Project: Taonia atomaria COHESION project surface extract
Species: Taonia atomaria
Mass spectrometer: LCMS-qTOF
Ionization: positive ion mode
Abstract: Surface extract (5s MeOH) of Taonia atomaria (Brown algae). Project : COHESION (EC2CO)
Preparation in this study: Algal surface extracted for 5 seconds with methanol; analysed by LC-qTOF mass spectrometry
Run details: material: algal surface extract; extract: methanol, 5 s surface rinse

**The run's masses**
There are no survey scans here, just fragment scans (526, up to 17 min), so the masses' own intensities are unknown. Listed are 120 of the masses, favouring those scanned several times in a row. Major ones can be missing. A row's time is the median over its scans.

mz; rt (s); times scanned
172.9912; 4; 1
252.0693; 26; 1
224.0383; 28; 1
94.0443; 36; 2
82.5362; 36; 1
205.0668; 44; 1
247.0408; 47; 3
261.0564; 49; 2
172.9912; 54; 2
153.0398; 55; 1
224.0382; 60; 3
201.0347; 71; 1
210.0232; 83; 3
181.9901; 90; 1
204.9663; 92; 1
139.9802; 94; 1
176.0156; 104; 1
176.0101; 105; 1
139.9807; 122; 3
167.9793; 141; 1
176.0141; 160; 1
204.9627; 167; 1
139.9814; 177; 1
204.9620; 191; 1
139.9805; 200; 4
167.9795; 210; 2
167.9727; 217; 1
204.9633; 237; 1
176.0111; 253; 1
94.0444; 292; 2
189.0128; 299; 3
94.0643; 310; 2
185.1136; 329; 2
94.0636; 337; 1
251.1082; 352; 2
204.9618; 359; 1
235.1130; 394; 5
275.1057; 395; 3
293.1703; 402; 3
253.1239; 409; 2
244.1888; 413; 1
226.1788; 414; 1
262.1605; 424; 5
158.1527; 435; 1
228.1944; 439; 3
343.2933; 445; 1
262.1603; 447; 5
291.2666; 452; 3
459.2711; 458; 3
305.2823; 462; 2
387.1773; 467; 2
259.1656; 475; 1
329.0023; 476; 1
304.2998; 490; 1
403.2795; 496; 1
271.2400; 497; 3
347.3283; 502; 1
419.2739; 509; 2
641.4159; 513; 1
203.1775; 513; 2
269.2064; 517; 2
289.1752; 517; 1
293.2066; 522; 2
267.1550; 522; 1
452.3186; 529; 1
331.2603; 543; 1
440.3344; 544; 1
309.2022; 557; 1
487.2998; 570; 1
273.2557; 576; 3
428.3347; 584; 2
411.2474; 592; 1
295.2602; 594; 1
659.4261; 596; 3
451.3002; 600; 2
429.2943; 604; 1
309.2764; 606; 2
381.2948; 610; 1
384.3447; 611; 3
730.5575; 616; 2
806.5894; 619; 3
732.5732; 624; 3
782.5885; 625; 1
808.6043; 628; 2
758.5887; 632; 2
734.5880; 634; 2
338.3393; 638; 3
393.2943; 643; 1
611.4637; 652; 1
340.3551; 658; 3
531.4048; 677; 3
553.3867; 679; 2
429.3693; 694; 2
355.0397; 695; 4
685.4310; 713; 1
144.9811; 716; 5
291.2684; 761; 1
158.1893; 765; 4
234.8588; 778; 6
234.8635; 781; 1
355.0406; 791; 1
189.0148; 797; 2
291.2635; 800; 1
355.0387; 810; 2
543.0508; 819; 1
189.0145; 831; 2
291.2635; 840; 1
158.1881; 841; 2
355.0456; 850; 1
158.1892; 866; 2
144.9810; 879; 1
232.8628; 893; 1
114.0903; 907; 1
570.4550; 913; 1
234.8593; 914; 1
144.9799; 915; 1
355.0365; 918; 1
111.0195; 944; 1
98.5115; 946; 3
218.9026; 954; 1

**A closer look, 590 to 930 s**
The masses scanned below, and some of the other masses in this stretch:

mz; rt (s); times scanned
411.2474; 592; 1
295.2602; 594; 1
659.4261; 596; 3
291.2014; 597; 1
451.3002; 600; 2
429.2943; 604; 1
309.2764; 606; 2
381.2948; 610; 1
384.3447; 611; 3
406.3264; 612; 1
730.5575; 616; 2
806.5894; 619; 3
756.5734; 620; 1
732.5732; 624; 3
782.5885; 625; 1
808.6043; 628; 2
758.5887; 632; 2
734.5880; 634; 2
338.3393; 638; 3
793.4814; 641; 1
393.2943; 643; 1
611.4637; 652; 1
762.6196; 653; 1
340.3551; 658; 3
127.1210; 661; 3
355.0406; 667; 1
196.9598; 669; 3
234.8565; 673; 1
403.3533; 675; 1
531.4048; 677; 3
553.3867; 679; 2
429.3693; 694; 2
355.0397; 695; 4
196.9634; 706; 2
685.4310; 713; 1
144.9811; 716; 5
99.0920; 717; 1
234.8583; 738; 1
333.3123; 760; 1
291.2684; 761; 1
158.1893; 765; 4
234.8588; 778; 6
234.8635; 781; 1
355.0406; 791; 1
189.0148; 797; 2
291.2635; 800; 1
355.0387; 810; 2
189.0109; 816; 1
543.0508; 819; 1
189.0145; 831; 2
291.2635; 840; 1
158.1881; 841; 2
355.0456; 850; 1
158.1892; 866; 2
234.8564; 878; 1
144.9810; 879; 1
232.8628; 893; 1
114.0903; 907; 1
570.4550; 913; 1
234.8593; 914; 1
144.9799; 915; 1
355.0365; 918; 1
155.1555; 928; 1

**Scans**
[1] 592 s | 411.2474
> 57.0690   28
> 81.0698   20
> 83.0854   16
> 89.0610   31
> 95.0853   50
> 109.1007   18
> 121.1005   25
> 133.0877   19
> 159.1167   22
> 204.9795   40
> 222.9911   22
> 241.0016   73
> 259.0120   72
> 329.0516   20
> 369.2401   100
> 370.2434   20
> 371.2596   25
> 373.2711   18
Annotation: Ion formula probably C24H36NaO4+. A better scan would help confirm this.
Assigned peaks: 57.0690 = C4H9+; 81.0698 = C6H9+; 83.0854 = C6H11+; 95.0853 = C7H11+; 109.1007 = C8H13+; 121.1005 = C9H13+; 159.1167 = C12H15+; 369.2401 = C22H34NaO3+ (loss of C2H2O); 371.2596 = C24H35O3+ (loss of HNaO)

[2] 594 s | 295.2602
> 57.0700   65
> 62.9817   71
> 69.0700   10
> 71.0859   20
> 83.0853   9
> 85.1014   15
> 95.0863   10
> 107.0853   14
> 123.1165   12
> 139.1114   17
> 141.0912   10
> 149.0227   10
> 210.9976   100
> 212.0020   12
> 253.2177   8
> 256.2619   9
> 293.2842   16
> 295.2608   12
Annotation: Low-mass fragments fit 95.0863 C7H11+, 85.1014 C6H13+, 83.0853 C6H11+, 71.0859 C5H11+, 69.0700 C5H9+, 57.0700 C4H9+.

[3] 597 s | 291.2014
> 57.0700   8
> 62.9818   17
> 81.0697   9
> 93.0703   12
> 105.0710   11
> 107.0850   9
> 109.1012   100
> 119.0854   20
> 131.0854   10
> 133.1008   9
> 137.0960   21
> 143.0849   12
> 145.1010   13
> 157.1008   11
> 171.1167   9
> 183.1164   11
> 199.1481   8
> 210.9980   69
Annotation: Low-mass fragments fit 81.0697 C6H9+, 57.0700 C4H9+.

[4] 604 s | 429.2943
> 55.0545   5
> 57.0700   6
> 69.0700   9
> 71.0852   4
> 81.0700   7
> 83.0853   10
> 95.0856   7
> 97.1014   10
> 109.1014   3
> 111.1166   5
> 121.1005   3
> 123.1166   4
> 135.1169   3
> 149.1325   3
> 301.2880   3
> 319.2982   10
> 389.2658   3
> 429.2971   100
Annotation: Ion formula probably C25H42NaO4+. Another ion of the same compound would help confirm this.
Assigned peaks: 55.0545 = C4H7+; 57.0700 = C4H9+; 69.0700 = C5H9+; 71.0852 = C5H11+; 81.0700 = C6H9+; 83.0853 = C6H11+; 95.0856 = C7H11+; 97.1014 = C7H13+; 109.1014 = C8H13+; 111.1166 = C8H15+; 121.1005 = C9H13+; 123.1166 = C9H15+; 135.1169 = C10H15+; 149.1325 = C11H17+; 389.2658 = C22H38NaO4+ (loss of C3H4); 429.2971 = C25H42NaO4+ (precursor)

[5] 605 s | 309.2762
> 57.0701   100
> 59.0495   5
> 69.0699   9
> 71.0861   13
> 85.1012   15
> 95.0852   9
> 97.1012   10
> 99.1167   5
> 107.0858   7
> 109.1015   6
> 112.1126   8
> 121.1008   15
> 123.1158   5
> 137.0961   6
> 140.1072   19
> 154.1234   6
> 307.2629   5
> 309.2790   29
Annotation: Likely formula C20H36O2 ([M+H]+, ion C20H37O2+).
Assigned peaks: 57.0701 = C4H9+; 59.0495 = C3H7O+; 69.0699 = C5H9+; 71.0861 = C5H11+; 85.1012 = C6H13+; 95.0852 = C7H11+; 97.1012 = C7H13+; 99.1167 = C7H15+; 107.0858 = C8H11+; 109.1015 = C8H13+; 121.1008 = C9H13+ (loss of C11H24O2); 137.0961 = C9H13O+ (loss of C11H24O); 309.2790 = C20H37O2+ (precursor)

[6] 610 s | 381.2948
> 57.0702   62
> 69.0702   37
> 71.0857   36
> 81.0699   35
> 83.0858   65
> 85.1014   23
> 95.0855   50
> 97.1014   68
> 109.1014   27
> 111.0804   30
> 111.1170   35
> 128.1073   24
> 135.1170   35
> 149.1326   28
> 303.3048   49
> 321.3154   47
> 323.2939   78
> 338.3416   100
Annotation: Ion formula probably C21H42NaO4+. The call may need more than this one scan.
Assigned peaks: 57.0702 = C4H9+; 69.0702 = C5H9+; 71.0857 = C5H11+; 81.0699 = C6H9+; 83.0858 = C6H11+; 85.1014 = C6H13+; 95.0855 = C7H11+; 97.1014 = C7H13+; 109.1014 = C8H13+; 111.0804 = C7H11O+; 111.1170 = C8H15+; 135.1170 = C10H15+; 149.1326 = C11H17+

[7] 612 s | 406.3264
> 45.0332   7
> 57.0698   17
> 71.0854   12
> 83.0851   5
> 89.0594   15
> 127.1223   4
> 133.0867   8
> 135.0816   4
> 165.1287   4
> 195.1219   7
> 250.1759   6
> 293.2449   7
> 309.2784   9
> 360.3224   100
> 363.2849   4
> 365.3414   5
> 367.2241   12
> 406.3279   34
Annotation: Ion formula probably C25H44NO3+. A better scan would help confirm this.

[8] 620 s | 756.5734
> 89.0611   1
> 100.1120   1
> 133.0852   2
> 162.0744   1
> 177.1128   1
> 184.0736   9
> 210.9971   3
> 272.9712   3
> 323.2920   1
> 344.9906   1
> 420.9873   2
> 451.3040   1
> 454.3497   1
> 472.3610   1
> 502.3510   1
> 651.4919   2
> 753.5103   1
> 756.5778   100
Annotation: Low-mass fragments fit 100.1120 C6H14N+.

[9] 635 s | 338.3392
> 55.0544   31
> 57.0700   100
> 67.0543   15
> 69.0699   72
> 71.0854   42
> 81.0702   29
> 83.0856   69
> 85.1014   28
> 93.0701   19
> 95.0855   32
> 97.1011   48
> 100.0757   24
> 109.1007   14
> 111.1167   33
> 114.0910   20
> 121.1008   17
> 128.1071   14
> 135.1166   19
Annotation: Likely formula C22H43NO ([M+H]+, ion C22H44NO+). Class: Fatty Acyls.
Assigned peaks: 55.0544 = C4H7+; 57.0700 = C4H9+; 67.0543 = C5H7+; 69.0699 = C5H9+; 71.0854 = C5H11+; 81.0702 = C6H9+; 83.0856 = C6H11+; 85.1014 = C6H13+; 93.0701 = C7H9+; 95.0855 = C7H11+; 97.1011 = C7H13+; 100.0757 = C5H10NO+; 109.1007 = C8H13+; 111.1167 = C8H15+; 114.0910 = C6H12NO+; 121.1008 = C9H13+; 128.1071 = C7H14NO+; 135.1166 = C10H15+

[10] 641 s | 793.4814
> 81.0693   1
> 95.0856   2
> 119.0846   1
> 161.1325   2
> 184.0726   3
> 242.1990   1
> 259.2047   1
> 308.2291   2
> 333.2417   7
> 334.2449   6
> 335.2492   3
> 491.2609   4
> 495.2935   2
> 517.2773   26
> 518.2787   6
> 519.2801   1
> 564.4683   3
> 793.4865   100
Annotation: Low-mass fragments fit 161.1325 C12H17+, 95.0856 C7H11+.

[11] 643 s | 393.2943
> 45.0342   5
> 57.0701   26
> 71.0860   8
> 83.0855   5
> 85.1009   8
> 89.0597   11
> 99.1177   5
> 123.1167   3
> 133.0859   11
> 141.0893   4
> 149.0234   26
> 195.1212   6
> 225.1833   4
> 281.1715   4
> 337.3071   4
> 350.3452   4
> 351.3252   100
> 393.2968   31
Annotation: Ion formula probably C22H42NaO4+.

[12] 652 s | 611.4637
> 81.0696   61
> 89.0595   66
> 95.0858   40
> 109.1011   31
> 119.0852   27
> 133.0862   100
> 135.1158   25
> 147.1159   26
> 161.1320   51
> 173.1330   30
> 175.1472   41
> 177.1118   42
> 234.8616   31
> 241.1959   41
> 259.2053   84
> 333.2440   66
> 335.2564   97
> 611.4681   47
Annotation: The ion is C39H63O5+. A better scan would help confirm this.
Assigned peaks: 81.0696 = C6H9+; 95.0858 = C7H11+; 109.1011 = C8H13+; 119.0852 = C9H11+; 147.1159 = C11H15+; 161.1320 = C12H17+; 173.1330 = C13H17+; 175.1472 = C13H19+; 241.1959 = C18H25+; 259.2053 = C18H27O+; 333.2440 = C21H33O3+; 335.2564 = C21H35O3+; 611.4681 = C39H63O5+ (precursor)

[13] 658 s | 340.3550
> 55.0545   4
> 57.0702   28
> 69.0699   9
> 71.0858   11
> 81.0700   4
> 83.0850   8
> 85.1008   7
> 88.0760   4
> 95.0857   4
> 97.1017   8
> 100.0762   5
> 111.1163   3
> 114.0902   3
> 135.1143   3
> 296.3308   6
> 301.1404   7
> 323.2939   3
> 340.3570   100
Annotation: Tentative formulas, best first: C22H46NO+ 0.75. If right, neutral C22H45NO, [M+H]+. Under C22H46NO+: fragments: 296.3308 C20H42N+, 111.1163 C8H15+, 100.0762 C5H10NO+, 97.1017 C7H13+, 95.0857 C7H11+, 88.0760 C4H10NO+, 85.1008 C6H13+, 83.0850 C6H11+, 81.0700 C6H9+, 71.0858 C5H11+, 69.0699 C5H9+, 57.0702 C4H9+, 55.0545 C4H7+.

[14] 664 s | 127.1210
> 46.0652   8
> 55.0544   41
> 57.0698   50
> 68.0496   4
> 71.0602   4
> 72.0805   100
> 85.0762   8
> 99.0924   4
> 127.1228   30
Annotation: Low-mass fragments fit 72.0805 C4H10N+, 57.0698 C4H9+, 46.0652 C2H8N+.

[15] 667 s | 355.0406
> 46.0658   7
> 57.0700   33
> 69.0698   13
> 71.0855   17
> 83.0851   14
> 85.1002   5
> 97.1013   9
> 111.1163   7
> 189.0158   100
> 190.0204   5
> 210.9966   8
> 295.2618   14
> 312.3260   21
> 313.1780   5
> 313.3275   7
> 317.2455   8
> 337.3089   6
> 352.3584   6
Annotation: Ion formula probably C16H12NaO8+.

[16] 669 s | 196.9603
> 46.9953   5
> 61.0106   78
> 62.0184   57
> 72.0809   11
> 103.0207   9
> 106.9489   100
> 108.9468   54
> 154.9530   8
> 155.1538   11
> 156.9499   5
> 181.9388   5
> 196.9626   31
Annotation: No annotation.

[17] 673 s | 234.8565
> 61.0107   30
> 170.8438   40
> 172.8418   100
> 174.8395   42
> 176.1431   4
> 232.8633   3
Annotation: Likely inorganic or metal-containing ion.

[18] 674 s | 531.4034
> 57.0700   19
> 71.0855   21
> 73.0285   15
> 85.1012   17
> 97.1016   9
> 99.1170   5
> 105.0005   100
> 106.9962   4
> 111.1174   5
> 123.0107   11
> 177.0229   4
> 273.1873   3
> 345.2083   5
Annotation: [M+H]+ of C30H58O5S; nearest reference CCCCCCCCCCCCOC(=O)CCSCCC(=O)OCCCCCCC(O)CCCCC, or a close isomer. Chain, branch and double-bond positions are not determined. Belongs to Organic acids and derivatives / Carboxylic acids and derivatives.
Assigned peaks: 71.0855 = C5H11+; 73.0285 = C3H5O2+; 85.1012 = C6H13+; 97.1016 = C7H13+; 99.1170 = C7H15+; 105.0005 = C3H5O2S+; 111.1174 = C8H15+; 123.0107 = C3H7O3S+; 273.1873 = C15H29O2S+; 345.2083 = C18H33O4S+ (loss of C12H26O)

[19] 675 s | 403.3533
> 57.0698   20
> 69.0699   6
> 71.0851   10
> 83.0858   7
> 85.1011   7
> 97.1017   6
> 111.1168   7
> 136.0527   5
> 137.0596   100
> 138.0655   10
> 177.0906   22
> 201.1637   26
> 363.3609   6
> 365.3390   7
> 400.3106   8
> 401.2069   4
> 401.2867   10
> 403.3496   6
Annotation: Tentative formulas, best first: C27H47O2+ 0.61. Under C27H47O2+: assigned ions: 201.1637 C15H21+, 177.0906 C11H13O2+, 137.0596 C8H9O2+, 111.1168 C8H15+, 97.1017 C7H13+, 85.1011 C6H13+, 83.0858 C6H11+, 71.0851 C5H11+, 69.0699 C5H9+, 57.0698 C4H9+.

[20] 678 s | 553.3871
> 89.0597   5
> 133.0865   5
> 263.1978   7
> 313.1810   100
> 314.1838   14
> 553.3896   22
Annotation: Appears at about the same time as scan 18, and together they fit one molecule, C30H58O5S, as [M+H]+ there and [M+Na]+ here. So this ion is probably C30H58NaO5S+.
Ranked candidates for C30H58O5S [M+Na]+: 37% Didodecyl 3,3'-sulphinylbispropionate, CCCCCCCCCCCCOC(=O)CC[S+]([O-])CCC(=O)OCCCCCCCCCCCC; 63% not listed
Assigned peaks: 263.1978 = C15H28NaO2+; 313.1810 = C15H30NaO3S+; 553.3896 = C30H58NaO5S+ (precursor)

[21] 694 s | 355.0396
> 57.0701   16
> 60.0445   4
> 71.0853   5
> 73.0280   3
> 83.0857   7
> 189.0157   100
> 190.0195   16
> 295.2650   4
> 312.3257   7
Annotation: Ion formula probably C16H12NaO8+. A better scan would help confirm this.
Assigned peaks: 189.0157 = C8H6NaO4+ (loss of C8H6O4)

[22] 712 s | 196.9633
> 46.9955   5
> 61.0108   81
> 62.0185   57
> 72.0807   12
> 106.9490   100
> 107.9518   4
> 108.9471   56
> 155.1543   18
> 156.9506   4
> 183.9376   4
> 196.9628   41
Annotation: Not annotated.

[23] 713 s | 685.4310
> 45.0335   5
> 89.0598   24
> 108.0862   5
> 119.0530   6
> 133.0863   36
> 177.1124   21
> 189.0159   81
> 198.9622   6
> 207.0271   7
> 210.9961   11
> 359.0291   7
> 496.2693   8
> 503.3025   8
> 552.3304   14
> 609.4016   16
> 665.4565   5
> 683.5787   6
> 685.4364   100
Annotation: Ion formula probably C42H63NaO4P+. Another ion of the same compound would help confirm this.

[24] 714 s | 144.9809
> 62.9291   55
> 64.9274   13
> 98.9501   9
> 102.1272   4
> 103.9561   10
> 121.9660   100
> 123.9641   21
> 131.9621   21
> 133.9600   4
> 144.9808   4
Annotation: Likely inorganic or metal-containing ion.

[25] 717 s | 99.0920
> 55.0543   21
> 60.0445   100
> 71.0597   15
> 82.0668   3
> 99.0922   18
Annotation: Low-mass fragments fit 71.0597 C3H7N2+, 55.0543 C4H7+.

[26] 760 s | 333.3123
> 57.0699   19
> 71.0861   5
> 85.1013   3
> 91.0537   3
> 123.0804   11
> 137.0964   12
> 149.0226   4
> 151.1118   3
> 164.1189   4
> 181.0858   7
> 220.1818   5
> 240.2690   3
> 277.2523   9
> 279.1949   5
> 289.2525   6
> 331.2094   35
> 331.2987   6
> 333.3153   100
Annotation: Ion formula probably C23H41O+.
Assigned peaks: 57.0699 = C4H9+; 71.0861 = C5H11+; 85.1013 = C6H13+; 91.0537 = C7H7+; 123.0804 = C8H11O+; 137.0964 = C9H13O+ (loss of C14H28); 151.1118 = C10H15O+ (loss of C13H26); 164.1189 = C11H16O+•; 220.1818 = C15H24O+•; 277.2523 = C19H33O+ (loss of C4H8); 289.2525 = C20H33O+ (loss of C3H8); 333.3153 = C23H41O+ (precursor)

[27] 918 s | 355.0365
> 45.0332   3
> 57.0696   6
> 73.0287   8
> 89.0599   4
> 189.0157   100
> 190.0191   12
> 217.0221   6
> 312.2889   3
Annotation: Tentative formulas, best first: C12H16N2NaO5S2+ 0.13. Low-mass fragments fit 73.0287 C3H5O2+, 57.0696 C4H9+.

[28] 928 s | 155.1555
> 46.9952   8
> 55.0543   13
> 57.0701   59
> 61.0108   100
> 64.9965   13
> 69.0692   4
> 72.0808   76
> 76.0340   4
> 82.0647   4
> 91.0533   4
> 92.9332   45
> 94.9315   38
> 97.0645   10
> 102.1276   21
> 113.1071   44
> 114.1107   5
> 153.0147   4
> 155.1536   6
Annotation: Low-mass fragments fit 113.1071 C6H13N2+, 102.1276 C6H16N+, 72.0808 C4H10N+, 57.0701 C4H9+, 55.0543 C4H7+.

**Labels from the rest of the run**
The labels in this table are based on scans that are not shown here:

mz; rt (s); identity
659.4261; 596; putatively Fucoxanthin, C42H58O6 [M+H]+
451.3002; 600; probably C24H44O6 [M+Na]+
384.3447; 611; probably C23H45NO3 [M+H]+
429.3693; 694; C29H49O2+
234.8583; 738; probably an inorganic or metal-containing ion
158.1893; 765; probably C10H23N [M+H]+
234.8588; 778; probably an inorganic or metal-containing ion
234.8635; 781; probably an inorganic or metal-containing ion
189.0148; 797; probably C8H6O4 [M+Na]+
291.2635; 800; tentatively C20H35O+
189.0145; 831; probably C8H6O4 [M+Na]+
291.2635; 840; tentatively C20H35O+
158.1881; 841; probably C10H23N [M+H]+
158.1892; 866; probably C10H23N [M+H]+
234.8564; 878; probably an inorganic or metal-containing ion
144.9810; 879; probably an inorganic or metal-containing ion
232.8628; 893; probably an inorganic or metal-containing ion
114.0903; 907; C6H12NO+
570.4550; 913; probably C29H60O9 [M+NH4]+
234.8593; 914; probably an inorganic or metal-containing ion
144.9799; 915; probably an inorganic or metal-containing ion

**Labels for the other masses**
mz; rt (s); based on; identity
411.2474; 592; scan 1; tentatively C24H36NaO4+
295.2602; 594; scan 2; not assigned
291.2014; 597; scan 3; not assigned
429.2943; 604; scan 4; tentatively C25H42NaO4+
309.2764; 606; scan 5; probably C20H36O2 [M+H]+
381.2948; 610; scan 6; tentatively C21H42NaO4+
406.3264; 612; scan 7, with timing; tentatively C25H44NO3+, though it may just be [M+Na]+ of the molecule that gives 384.3447 (C23H45NO3)
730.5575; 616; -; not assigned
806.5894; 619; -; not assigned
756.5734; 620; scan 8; not assigned
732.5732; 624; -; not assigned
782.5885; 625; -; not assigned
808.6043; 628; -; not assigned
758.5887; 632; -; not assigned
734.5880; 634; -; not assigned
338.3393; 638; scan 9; probably C22H43NO [M+H]+
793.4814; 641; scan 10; not assigned
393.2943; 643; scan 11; tentatively C22H42NaO4+
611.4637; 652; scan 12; probably C39H63O5+
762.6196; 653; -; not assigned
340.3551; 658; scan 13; not assigned
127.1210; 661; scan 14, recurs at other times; not assigned (perhaps background, or a peak's tail)
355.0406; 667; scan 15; tentatively C16H12NaO8+
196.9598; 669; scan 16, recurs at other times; not assigned (perhaps background, or a peak's tail)
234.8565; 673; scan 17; probably an inorganic or metal-containing ion
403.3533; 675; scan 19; not assigned
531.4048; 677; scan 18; tentatively CCCCCCCCCCCCOC(=O)CCSCCC(=O)OCCCCCCC(O)CCCCC or an isomer, C30H58O5S [M+H]+, usually a lab contaminant
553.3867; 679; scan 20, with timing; probably [M+Na]+ of the molecule that gives 531.4048 (tentatively CCCCCCCCCCCCOC(=O)CCSCCC(=O)OCCCCCCC(O)CCCCC or an isomer), usually a lab contaminant
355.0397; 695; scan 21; tentatively C16H12NaO8+
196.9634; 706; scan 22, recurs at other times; not assigned (perhaps background, or a peak's tail)
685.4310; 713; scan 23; tentatively C42H63NaO4P+
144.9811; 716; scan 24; probably an inorganic or metal-containing ion
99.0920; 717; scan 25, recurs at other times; not assigned (perhaps background, or a peak's tail)
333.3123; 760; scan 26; tentatively C23H41O+
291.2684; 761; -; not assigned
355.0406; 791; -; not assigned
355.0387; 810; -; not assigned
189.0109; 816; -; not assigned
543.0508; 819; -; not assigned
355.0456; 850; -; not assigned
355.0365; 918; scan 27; not assigned
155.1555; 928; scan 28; not assigned

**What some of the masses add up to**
- At 677 s, 2 masses probably come from one molecule, tentatively CCCCCCCCCCCCOC(=O)CCSCCC(=O)OCCCCCCC(O)CCCCC or an isomer (C30H58O5S), usually a lab contaminant: 531.4048 [M+H]+ and 553.3867 [M+Na]+.